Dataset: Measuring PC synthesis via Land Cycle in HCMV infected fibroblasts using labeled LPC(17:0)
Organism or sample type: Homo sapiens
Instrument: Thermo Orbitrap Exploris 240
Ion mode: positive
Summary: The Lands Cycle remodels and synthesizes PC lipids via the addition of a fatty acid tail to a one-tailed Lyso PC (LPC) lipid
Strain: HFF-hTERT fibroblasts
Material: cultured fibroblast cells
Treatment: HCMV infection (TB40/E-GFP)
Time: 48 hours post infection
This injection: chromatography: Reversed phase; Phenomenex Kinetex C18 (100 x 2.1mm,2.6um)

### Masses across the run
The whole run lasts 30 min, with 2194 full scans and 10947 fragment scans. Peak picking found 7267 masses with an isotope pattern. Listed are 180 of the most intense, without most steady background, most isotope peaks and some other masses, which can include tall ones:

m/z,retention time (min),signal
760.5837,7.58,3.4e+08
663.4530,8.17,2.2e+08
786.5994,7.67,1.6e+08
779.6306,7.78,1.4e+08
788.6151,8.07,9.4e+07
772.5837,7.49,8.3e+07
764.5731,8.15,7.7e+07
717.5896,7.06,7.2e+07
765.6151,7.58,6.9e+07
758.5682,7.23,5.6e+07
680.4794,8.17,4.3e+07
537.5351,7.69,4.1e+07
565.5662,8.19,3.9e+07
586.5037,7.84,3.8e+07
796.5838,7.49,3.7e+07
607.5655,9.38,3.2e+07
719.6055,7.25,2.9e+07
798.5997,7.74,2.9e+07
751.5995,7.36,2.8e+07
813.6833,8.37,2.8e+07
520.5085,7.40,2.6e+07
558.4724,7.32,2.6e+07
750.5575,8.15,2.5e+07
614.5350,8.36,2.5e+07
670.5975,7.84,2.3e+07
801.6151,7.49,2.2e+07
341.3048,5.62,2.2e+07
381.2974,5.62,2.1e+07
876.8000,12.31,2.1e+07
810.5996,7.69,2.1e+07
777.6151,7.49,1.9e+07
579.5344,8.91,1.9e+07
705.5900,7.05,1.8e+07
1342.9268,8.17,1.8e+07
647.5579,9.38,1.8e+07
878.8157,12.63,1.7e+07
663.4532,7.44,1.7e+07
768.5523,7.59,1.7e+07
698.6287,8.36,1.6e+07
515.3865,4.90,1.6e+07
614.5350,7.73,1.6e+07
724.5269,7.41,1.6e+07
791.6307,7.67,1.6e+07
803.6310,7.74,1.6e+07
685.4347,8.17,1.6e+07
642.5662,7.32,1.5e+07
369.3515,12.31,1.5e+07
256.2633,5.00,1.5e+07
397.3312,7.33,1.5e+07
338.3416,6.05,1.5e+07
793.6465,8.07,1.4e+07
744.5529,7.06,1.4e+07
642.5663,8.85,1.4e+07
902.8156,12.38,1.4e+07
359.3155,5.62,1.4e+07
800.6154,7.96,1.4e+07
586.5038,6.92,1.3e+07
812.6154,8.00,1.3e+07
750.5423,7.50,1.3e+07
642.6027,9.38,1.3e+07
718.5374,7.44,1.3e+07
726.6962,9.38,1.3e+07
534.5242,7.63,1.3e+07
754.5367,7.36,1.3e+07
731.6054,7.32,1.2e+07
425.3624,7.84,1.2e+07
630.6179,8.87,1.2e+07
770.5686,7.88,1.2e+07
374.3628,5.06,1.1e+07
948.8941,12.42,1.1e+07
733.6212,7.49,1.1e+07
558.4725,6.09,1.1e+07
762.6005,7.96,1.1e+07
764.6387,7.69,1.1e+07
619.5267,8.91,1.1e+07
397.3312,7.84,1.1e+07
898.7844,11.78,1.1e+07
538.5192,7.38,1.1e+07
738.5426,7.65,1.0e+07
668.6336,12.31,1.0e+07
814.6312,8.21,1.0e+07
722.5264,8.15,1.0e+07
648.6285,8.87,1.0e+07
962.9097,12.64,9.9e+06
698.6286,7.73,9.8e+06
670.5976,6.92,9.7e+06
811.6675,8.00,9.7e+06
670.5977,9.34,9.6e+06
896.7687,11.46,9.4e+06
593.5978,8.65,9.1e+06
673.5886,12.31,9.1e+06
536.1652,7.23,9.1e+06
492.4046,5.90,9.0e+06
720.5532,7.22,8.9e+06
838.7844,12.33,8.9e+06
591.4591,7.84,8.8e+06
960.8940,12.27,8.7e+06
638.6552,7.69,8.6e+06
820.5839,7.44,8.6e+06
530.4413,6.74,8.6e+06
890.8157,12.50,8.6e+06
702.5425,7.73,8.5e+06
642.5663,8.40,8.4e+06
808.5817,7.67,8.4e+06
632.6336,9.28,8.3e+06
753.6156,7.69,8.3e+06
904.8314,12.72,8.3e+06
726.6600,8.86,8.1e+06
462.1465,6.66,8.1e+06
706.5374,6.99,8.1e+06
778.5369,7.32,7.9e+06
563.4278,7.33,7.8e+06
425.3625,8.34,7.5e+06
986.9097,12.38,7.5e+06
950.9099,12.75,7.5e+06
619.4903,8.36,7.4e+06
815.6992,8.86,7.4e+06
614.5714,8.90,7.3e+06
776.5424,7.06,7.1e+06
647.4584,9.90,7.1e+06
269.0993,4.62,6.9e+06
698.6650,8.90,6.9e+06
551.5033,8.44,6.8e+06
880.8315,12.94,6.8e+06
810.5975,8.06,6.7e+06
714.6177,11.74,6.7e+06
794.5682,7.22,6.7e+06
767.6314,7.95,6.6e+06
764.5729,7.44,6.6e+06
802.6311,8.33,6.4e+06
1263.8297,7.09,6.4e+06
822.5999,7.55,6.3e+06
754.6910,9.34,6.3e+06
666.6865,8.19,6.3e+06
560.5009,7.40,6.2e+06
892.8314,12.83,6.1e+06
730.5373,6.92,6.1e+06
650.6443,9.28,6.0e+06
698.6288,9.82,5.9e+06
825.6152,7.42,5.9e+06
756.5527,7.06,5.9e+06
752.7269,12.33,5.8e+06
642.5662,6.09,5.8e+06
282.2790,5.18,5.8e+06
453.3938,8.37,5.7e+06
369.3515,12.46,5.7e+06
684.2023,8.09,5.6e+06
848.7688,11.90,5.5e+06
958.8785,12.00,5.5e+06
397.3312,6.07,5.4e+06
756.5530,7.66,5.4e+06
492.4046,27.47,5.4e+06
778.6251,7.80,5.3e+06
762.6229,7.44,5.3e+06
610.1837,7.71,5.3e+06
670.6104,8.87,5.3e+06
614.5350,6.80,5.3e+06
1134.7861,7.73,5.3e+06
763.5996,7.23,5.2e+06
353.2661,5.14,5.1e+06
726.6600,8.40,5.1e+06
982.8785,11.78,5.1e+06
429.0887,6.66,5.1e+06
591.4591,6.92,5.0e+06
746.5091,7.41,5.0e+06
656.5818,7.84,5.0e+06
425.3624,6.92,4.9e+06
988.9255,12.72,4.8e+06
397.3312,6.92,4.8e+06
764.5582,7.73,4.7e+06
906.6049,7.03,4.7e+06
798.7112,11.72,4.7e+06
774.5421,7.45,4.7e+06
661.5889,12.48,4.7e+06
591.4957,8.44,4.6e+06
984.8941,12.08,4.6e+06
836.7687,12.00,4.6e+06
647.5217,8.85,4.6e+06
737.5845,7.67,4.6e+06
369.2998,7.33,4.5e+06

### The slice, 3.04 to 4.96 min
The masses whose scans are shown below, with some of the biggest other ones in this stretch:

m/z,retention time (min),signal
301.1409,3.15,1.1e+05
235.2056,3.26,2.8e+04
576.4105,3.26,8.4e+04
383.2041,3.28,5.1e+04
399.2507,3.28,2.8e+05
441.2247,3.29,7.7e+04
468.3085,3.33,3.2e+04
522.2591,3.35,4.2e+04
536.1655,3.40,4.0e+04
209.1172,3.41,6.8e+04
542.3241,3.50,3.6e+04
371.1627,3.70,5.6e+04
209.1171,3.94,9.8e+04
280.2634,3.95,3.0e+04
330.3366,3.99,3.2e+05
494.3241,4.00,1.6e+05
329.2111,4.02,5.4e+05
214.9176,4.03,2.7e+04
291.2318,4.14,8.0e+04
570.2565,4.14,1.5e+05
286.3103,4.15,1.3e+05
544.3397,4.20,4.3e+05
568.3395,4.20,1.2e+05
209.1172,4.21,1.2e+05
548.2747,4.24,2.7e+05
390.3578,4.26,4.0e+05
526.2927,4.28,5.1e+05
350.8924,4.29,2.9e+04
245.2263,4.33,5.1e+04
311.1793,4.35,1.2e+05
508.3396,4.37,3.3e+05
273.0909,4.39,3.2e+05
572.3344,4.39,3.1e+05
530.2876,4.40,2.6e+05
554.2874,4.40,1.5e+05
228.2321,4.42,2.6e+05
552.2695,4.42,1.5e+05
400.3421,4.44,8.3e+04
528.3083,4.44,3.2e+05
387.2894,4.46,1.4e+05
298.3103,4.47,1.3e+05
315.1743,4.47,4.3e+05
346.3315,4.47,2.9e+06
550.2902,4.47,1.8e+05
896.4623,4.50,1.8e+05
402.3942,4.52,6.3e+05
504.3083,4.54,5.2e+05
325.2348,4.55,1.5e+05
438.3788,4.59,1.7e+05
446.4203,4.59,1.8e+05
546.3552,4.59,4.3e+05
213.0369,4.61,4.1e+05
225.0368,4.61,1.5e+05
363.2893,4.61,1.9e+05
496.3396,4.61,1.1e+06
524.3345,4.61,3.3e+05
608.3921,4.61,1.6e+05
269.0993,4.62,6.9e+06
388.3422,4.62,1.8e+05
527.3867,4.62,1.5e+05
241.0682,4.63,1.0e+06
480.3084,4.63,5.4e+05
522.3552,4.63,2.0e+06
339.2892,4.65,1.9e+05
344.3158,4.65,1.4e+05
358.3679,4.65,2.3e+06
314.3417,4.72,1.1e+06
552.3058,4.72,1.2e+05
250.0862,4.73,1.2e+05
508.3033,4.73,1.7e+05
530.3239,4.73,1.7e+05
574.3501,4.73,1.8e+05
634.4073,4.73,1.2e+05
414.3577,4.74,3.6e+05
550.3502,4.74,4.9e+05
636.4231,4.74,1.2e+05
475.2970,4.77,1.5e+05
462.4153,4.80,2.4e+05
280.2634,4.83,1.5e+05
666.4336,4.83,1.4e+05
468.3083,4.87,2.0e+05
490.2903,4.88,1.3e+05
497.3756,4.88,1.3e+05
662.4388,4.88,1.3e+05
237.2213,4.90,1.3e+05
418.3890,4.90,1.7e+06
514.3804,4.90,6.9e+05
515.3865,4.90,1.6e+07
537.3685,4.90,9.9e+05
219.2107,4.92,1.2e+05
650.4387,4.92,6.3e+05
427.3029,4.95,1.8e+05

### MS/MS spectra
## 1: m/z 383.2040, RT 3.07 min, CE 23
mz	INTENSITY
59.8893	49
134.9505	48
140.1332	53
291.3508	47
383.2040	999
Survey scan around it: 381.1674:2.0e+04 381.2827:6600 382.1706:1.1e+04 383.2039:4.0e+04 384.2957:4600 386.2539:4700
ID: Ion formula probably C18H32NaO7+. A better scan would help confirm this.

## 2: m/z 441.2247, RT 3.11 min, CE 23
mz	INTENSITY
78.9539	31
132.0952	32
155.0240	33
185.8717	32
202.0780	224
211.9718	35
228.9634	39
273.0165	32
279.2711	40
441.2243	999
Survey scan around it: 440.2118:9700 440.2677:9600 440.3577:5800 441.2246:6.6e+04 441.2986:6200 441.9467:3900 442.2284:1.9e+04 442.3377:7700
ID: Ion formula probably C24H34NaO6+. A better scan would help confirm this.

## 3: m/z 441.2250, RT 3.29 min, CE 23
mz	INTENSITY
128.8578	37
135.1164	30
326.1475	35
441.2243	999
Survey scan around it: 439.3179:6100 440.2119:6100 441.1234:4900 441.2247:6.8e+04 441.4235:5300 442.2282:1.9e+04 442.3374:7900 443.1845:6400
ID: Ion formula probably C24H34NaO6+. A better scan would help confirm this.

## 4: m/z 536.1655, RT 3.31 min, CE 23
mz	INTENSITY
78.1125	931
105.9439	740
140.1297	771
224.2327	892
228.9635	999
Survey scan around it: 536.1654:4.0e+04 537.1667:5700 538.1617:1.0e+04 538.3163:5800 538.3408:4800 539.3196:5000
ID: Likely siloxane background ion. A better scan would help confirm this.

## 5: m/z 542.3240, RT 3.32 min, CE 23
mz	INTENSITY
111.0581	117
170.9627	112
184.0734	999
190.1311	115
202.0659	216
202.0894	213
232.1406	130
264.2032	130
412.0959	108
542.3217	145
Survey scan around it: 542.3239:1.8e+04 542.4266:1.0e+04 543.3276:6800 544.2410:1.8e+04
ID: Likely the lipid LPC 20:5 (C28H48NO7P, [M+H]+).
Fragment ions: 542.3217 = C28H49NO7P+ (precursor) | 202.0659 = C15H8N+ | 184.0734 = C5H15NO4P+

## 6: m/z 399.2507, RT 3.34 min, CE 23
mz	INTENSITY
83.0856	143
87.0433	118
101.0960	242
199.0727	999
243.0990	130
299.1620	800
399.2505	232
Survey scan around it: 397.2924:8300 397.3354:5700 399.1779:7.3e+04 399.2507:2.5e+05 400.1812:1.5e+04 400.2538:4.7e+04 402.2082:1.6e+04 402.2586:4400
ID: [M+H]+, C18H39O7P, CCCCOCCOP(=O)(OCCOCCCC)OCCOCCCC, Tri(butoxyethyl)phosphate [level 2].
Fragment ions: 399.2505 = C18H40O7P+ (precursor) | 299.1620 = C12H28O6P+ (piece *OP(=O)(OCCOCCCC)OCCOCCCC) | 243.0990 = C8H20O6P+ | 199.0727 = C6H16O5P+ | 101.0960 = C6H13O+ (piece *CCOCCCC) | 83.0856 = C6H11+

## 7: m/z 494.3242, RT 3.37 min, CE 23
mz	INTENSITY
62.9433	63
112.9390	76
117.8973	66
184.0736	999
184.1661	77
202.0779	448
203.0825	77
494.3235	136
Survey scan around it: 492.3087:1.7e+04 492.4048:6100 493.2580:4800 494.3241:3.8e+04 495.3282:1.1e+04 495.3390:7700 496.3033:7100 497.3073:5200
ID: A weak lead: LPC 16:1, C24H48NO7P, [M+H]+.
Fragment ions: 494.3235 = C24H49NO7P+ (precursor) | 184.0736 = C5H15NO4P+

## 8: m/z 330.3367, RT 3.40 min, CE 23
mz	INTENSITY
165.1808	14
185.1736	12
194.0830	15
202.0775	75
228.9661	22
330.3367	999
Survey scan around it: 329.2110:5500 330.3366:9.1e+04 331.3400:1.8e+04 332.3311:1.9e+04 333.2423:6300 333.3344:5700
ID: Ion formula probably C20H44NO2+.

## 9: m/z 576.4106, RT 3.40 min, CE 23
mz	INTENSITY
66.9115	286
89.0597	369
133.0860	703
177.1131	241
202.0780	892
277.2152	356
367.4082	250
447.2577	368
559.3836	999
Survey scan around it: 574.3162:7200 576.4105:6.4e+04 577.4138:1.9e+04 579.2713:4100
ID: [M+NH4]+ of C30H54O9, probably Anapoe-X-114, CC(C)(C)CC(C)(C)c1ccc(OCCOCCOCCOCCOCCOCCOCCOCCO)cc1. Class: Benzene and substituted derivatives.
Fragment ions: 559.3836 = C30H55O9+ (NH3 lost) | 447.2577 = C22H39O9+ (piece *c1ccc(OCCOCCOCCOCCOCCOCCOCCOCCO)cc1) | 277.2152 = C18H29O2+ (piece *CCOCCOc1ccc(C(C)(C)CC(C)(C)C)cc1) | 202.0780 = C16H10+• | 133.0860 = C6H13O3+ (piece *CCOCCOCCO) | 89.0597 = C4H9O2+ (piece *CCOCCO)
Structure candidates for C30H54O9 [M+NH4]+, most likely first: Anapoe-X-114, CC(C)(C)CC(C)(C)c1ccc(OCCOCCOCCOCCOCCOCCOCCOCCO)cc1, p=0.70 | CCCCCCCCc1ccc(OCCOCCOCCOCCOCCOCCOCCOCCO)cc1, p=0.05 | not listed, p=0.25

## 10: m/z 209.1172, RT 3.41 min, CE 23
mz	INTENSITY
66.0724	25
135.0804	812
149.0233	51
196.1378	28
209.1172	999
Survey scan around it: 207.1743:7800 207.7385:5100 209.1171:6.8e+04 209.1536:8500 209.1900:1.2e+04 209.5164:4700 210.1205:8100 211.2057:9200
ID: Ion formula C12H17O3+; adduct and structure open.
Fragment ions: 209.1172 = C12H17O3+ (precursor) | 135.0804 = C9H11O+ (C3H6O2 lost)

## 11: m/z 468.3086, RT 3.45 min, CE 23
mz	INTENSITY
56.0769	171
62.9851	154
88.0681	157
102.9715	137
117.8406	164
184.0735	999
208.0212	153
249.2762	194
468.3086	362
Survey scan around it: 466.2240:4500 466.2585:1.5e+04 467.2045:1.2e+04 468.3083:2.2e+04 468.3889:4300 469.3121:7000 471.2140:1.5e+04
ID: Ion formula probably C22H47NO7P+.

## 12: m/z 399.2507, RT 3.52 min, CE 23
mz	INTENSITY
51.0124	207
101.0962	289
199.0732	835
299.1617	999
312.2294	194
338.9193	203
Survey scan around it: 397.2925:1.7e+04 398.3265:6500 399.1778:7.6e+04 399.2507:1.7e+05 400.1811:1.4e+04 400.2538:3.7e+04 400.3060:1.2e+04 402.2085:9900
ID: Best structure, with high confidence: Tri(butoxyethyl)phosphate, CCCCOCCOP(=O)(OCCOCCCC)OCCOCCCC (C18H39O7P, [M+H]+).
Fragment ions: 299.1617 = C12H28O6P+ (piece *OP(=O)(OCCOCCCC)OCCOCCCC) | 199.0732 = C6H16O5P+ | 101.0962 = C6H13O+ (piece *CCOCCCC)
Structure candidates for C18H39O7P [M+H]+, most likely first: Tri(butoxyethyl)phosphate, CCCCOCCOP(=O)(OCCOCCCC)OCCOCCCC, p=0.92 | not listed, p=0.08

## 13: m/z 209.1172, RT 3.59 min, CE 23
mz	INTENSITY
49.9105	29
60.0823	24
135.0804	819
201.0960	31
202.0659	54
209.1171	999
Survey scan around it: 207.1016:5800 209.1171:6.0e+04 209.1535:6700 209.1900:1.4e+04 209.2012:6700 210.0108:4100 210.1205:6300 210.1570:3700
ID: Ion formula C12H17O3+; adduct and structure open.
Fragment ions: 209.1171 = C12H17O3+ (precursor) | 135.0804 = C9H11O+ (C3H6O2 lost)

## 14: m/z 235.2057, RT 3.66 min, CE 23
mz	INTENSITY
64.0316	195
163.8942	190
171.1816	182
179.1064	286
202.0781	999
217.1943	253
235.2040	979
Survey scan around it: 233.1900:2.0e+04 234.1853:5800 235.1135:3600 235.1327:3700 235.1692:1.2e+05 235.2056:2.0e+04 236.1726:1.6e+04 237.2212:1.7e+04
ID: Ion formula probably C16H27O+. A better scan would help confirm this. The spectrum may be mixed.

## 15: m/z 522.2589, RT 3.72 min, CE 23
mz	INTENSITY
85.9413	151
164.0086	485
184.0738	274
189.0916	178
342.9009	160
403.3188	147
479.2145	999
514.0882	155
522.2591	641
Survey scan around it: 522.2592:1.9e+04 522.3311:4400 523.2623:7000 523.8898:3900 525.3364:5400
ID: Ion formula probably C25H42NNaO7P+. A better scan would help confirm this.

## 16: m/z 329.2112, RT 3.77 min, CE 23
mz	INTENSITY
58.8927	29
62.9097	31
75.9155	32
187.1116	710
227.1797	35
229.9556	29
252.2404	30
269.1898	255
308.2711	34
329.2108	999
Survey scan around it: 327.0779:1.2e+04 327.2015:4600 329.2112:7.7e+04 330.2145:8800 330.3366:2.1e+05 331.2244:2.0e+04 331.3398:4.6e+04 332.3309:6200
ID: C21H29O3+; most likely C21H28O3 as [M+H]+. No structure assigned. Class: Prenol lipids.
Fragment ions: 329.2108 = C21H29O3+ (precursor) | 269.1898 = C19H25O+ (C2H4O2 lost) | 227.1797 = C17H23+ | 187.1116 = C13H15O+
Structure candidates for C21H28O3 [M+H]+, most likely first: methyl 7-oxodehydroabietate, COC(=O)C1(C)CCCC2(C)c3ccc(C(C)C)cc3C(=O)CC12, p=0.49 | COC(=O)C1(C)CCCC2(C)c3cc(O)c(C(C)C)cc3C=CC12, p=0.14 | C=C(C)c1cc(O)cc2c1CCC1C(C)(C(=O)OC)CCCC21C, p=0.06 | not listed, p=0.31

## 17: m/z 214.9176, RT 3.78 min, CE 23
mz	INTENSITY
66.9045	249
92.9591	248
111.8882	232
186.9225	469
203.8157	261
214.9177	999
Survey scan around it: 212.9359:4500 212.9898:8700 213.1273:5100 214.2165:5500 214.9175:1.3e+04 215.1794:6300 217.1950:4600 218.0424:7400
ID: Ion formula probably C5HClNaO4S+. A better scan would help confirm this.

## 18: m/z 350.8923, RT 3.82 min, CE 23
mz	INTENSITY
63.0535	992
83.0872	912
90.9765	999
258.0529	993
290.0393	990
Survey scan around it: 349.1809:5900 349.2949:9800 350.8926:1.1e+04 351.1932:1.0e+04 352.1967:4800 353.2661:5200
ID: Likely inorganic or metal-containing ion. A better scan would help confirm this.

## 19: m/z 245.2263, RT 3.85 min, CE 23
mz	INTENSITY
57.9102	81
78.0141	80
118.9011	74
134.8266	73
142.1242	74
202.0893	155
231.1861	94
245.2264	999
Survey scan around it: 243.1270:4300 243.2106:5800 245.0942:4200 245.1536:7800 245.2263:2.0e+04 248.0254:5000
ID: Ion formula probably C18H29+. A better scan would help confirm this.

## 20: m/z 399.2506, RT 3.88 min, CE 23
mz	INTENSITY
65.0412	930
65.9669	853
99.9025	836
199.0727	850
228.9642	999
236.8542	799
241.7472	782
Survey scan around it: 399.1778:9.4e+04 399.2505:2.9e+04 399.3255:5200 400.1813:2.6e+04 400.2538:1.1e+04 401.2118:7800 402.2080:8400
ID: Ion formula probably C18H40O7P+. The spectrum may be mixed.

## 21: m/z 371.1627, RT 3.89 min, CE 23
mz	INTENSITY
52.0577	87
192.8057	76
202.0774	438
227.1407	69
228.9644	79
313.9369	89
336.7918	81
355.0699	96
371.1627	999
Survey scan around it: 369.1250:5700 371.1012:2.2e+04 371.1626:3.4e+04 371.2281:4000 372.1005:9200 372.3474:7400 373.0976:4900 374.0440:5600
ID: Likely siloxane background ion. A better scan would help confirm this.

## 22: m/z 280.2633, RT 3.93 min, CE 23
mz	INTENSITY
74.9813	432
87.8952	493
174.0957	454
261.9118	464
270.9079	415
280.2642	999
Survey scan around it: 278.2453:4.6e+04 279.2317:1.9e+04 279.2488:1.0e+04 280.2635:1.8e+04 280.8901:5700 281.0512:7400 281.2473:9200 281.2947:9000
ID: Ion formula probably C18H34NO+.

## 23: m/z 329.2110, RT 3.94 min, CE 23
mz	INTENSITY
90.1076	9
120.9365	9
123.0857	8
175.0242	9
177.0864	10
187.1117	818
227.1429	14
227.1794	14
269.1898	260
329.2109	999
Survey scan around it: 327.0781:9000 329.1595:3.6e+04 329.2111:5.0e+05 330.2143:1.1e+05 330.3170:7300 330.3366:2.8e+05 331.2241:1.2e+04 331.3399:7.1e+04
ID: Ion formula C21H29O3+; adduct and structure open.
Fragment ions: 329.2109 = C21H29O3+ (precursor) | 269.1898 = C19H25O+ (C2H4O2 lost) | 187.1117 = C13H15O+

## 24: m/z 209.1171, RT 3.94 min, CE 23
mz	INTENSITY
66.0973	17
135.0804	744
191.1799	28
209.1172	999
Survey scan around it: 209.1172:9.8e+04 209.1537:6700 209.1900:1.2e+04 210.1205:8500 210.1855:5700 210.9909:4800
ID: Ion formula C12H17O3+; adduct and structure open.
Fragment ions: 209.1172 = C12H17O3+ (precursor) | 135.0804 = C9H11O+ (C3H6O2 lost)

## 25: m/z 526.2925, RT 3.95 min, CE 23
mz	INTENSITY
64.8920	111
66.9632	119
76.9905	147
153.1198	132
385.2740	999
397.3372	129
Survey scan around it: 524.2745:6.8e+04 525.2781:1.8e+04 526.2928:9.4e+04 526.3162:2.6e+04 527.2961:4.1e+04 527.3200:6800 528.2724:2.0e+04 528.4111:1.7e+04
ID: Lipid: LPE 22:6 (C27H44NO7P, [M+H]+).
Fragment ions: 385.2740 = C25H37O3+

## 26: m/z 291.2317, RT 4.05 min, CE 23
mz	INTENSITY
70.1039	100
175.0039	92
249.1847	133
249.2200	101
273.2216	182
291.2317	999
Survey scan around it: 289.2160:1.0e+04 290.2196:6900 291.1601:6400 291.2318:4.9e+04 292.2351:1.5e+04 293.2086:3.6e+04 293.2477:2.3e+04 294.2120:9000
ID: Ion formula C19H31O2+; adduct and structure open.
Fragment ions: 291.2317 = C19H31O2+ (precursor) | 273.2216 = C19H29O+ (H2O lost) | 249.1847 = C16H25O2+ (C3H6 lost)
Structure candidates for C19H30O2 [M+H]+, most likely first: Dihydrotestosterone, CC12CCC3C(CCC4CC(=O)CCC43C)C1CCC2O, p=0.34 | not listed, p=0.66

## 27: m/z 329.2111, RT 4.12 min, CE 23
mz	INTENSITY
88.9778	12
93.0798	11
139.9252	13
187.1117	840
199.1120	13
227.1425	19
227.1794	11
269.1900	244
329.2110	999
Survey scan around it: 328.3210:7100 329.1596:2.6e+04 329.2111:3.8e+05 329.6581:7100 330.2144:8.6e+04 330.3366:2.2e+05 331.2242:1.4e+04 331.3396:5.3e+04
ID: Ion formula C21H29O3+; adduct and structure open. Class: Prenol lipids.
Fragment ions: 329.2110 = C21H29O3+ (precursor) | 269.1900 = C19H25O+ (C2H4O2 lost) | 187.1117 = C13H15O+

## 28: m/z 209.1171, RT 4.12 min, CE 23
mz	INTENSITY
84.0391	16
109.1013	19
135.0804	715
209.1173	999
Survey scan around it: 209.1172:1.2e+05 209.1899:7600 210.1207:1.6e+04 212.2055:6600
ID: Ion formula C12H17O3+; adduct and structure open.
Fragment ions: 209.1173 = C12H17O3+ (precursor) | 135.0804 = C9H11O+ (C3H6O2 lost)
Structure candidates for C12H16O3 [M+H]+, most likely first: ethyl 2-(4-methoxyphenyl)propanoate, CCOC(=O)C(C)c1ccc(OC)cc1, p=0.10 | not listed, p=0.90

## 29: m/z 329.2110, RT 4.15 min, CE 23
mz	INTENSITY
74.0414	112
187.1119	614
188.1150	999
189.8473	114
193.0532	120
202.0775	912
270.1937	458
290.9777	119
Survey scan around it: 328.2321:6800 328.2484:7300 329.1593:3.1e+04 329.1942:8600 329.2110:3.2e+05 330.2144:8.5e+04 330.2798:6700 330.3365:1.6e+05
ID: Ion formula C21H29O3+; adduct and structure open. A better scan would help confirm this. Much of the strong signal is not assigned to this ion.

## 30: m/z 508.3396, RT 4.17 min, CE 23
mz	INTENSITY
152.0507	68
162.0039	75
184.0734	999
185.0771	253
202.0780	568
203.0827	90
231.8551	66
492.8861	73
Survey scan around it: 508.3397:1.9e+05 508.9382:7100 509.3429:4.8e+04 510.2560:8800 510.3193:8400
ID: Ion formula C25H51NO7P+; adduct and structure open.
Fragment ions: 184.0734 = C5H15NO4P+

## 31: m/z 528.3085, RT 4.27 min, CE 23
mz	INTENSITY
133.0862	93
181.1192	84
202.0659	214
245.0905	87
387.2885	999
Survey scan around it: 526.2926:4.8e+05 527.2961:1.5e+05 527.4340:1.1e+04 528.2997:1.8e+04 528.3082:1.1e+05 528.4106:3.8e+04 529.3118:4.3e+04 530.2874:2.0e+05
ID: [M+H]+ of LPE 22:5, C27H46NO7P (rule-based lipid annotation).
Fragment ions: 387.2885 = C25H39O3+ | 202.0659 = C15H8N+

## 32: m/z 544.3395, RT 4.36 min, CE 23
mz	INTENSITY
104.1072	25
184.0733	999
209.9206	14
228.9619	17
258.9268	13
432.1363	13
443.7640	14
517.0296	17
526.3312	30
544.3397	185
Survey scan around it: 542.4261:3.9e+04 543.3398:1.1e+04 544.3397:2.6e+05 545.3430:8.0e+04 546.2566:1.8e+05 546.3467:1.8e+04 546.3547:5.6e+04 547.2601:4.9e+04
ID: lysophosphatidylcholine; LPC 20:4; C28H50NO7P; [M+H]+. The chain is known only by its carbons and double bonds.
Fragment ions: 544.3397 = C28H51NO7P+ (precursor) | 184.0733 = C5H15NO4P+

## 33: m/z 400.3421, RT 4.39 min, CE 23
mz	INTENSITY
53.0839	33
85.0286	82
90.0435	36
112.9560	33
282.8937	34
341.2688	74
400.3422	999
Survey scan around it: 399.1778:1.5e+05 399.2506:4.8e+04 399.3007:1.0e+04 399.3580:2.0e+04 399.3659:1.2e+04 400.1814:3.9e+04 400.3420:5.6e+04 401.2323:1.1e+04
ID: Ion formula C23H46NO4+; adduct and structure open.
Fragment ions: 400.3422 = C23H46NO4+ (precursor) | 341.2688 = C20H37O4+ (C3H9N lost) | 85.0286 = C4H5O2+

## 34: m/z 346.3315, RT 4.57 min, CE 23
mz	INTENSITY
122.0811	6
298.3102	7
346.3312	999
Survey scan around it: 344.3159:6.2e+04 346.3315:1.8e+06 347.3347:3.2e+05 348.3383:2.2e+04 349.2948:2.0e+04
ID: Ion formula C20H44NO3+; adduct and structure open.
Fragment ions: 346.3312 = C20H44NO3+ (precursor) | 298.3102 = C19H40NO+ (CH4O2 lost) | 122.0811 = C4H12NO3+

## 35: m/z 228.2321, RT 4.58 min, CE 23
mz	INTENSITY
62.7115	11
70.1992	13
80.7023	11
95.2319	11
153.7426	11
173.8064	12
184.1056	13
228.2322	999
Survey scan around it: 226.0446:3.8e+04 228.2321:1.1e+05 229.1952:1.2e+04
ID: Ion formula probably C14H30NO+. A better scan would help confirm this.

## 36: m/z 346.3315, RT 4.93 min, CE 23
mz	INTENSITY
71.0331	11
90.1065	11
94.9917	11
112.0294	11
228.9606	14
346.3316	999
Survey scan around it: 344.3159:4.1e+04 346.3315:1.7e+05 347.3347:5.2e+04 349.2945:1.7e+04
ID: Ion formula probably C20H44NO3+.

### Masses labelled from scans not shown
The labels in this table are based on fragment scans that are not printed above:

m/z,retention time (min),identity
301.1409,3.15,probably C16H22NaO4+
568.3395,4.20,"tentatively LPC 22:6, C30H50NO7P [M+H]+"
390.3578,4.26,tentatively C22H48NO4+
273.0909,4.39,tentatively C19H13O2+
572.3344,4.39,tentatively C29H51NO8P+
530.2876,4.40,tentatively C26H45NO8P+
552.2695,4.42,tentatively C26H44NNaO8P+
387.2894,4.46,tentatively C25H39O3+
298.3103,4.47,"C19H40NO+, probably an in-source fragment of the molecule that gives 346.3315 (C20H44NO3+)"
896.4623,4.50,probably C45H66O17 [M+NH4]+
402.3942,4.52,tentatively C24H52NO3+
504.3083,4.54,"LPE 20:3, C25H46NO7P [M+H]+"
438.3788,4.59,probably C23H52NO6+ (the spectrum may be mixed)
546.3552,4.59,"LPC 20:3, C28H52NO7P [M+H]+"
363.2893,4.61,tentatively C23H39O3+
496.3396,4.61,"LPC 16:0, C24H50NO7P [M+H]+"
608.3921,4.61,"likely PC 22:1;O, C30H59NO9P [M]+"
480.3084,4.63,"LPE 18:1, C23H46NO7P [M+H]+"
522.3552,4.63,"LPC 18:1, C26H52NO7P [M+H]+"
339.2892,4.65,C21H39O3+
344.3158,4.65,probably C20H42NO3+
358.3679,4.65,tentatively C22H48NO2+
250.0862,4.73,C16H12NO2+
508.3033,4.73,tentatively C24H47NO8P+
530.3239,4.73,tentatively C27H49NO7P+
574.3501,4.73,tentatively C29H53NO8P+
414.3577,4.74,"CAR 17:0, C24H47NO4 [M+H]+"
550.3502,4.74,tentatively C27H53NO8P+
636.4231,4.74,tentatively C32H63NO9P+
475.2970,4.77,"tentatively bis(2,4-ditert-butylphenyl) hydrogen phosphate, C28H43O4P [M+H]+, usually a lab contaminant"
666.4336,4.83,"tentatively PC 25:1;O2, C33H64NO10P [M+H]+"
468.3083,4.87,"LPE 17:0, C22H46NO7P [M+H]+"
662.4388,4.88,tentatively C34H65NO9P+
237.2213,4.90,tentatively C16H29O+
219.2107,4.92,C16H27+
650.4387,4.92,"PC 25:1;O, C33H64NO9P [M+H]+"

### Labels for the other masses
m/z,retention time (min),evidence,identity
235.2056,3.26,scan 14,tentatively C16H27O+ (the spectrum may be mixed)
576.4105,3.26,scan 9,"likely Anapoe-X-114, C30H54O9 [M+NH4]+, usually a lab contaminant"
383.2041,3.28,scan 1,tentatively C18H32NaO7+
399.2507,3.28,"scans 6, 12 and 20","putatively Tri(butoxyethyl)phosphate, C18H39O7P [M+H]+, usually a lab contaminant"
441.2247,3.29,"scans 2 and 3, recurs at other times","tentatively C24H34NaO6+ (perhaps background, or a peak's tail)"
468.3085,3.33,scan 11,tentatively C22H47NO7P+
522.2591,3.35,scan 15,tentatively C25H42NNaO7P+
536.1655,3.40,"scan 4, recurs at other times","probably a siloxane background ion (perhaps background, or a peak's tail)"
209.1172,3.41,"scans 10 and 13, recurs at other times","C12H17O3+ (perhaps background, or a peak's tail)"
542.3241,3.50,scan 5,"likely LPC 20:5, C28H48NO7P [M+H]+"
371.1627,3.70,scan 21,probably a siloxane background ion
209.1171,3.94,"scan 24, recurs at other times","C12H17O3+ (perhaps background, or a peak's tail)"
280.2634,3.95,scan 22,tentatively C18H34NO+
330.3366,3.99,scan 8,tentatively C20H44NO2+
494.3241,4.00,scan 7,"tentatively LPC 16:1, C24H48NO7P [M+H]+"
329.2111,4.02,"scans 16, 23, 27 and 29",probably C21H28O3 [M+H]+
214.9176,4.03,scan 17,tentatively C5HClNaO4S+
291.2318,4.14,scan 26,C19H31O2+
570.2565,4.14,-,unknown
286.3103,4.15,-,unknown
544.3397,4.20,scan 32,"LPC 20:4, C28H50NO7P [M+H]+"
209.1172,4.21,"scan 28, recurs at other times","C12H17O3+ (perhaps background, or a peak's tail)"
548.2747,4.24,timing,probably [M+Na]+ of the molecule that gives 526.2927 (LPE 22:6)
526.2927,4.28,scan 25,"LPE 22:6, C27H44NO7P [M+H]+"
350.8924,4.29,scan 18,probably an inorganic or metal-containing ion
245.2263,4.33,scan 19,tentatively C18H29+
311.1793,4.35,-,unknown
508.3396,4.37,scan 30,C25H51NO7P+
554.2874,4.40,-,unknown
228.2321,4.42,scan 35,tentatively C14H30NO+
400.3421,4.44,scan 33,C23H46NO4+
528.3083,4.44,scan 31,"LPE 22:5, C27H46NO7P [M+H]+"
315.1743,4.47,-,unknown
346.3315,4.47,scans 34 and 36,C20H44NO3+
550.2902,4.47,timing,probably [M+Na]+ of the molecule that gives 528.3083 (LPE 22:5)
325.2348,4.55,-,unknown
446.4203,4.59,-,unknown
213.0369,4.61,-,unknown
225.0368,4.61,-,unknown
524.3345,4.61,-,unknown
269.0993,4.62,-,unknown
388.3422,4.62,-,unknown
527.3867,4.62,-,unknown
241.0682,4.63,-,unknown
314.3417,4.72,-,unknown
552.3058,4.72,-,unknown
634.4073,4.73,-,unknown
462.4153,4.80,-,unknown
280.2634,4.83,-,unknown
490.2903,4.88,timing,probably [M+Na]+ of the molecule that gives 468.3083 (LPE 17:0)
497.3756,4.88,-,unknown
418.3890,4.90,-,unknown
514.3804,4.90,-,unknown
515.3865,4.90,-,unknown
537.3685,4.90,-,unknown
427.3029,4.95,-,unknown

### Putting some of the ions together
- At 4.28 min, 2 masses probably come from one molecule, LPE 22:6 (C27H44NO7P): 526.2927 [M+H]+ and 548.2747 [M+Na]+.
- At 4.44 min, 2 masses probably come from one molecule, LPE 22:5 (C27H46NO7P): 528.3083 [M+H]+ and 550.2902 [M+Na]+.
- At 4.87 min, 2 masses probably come from one molecule, LPE 17:0 (C22H46NO7P): 468.3083 [M+H]+ and 490.2903 [M+Na]+.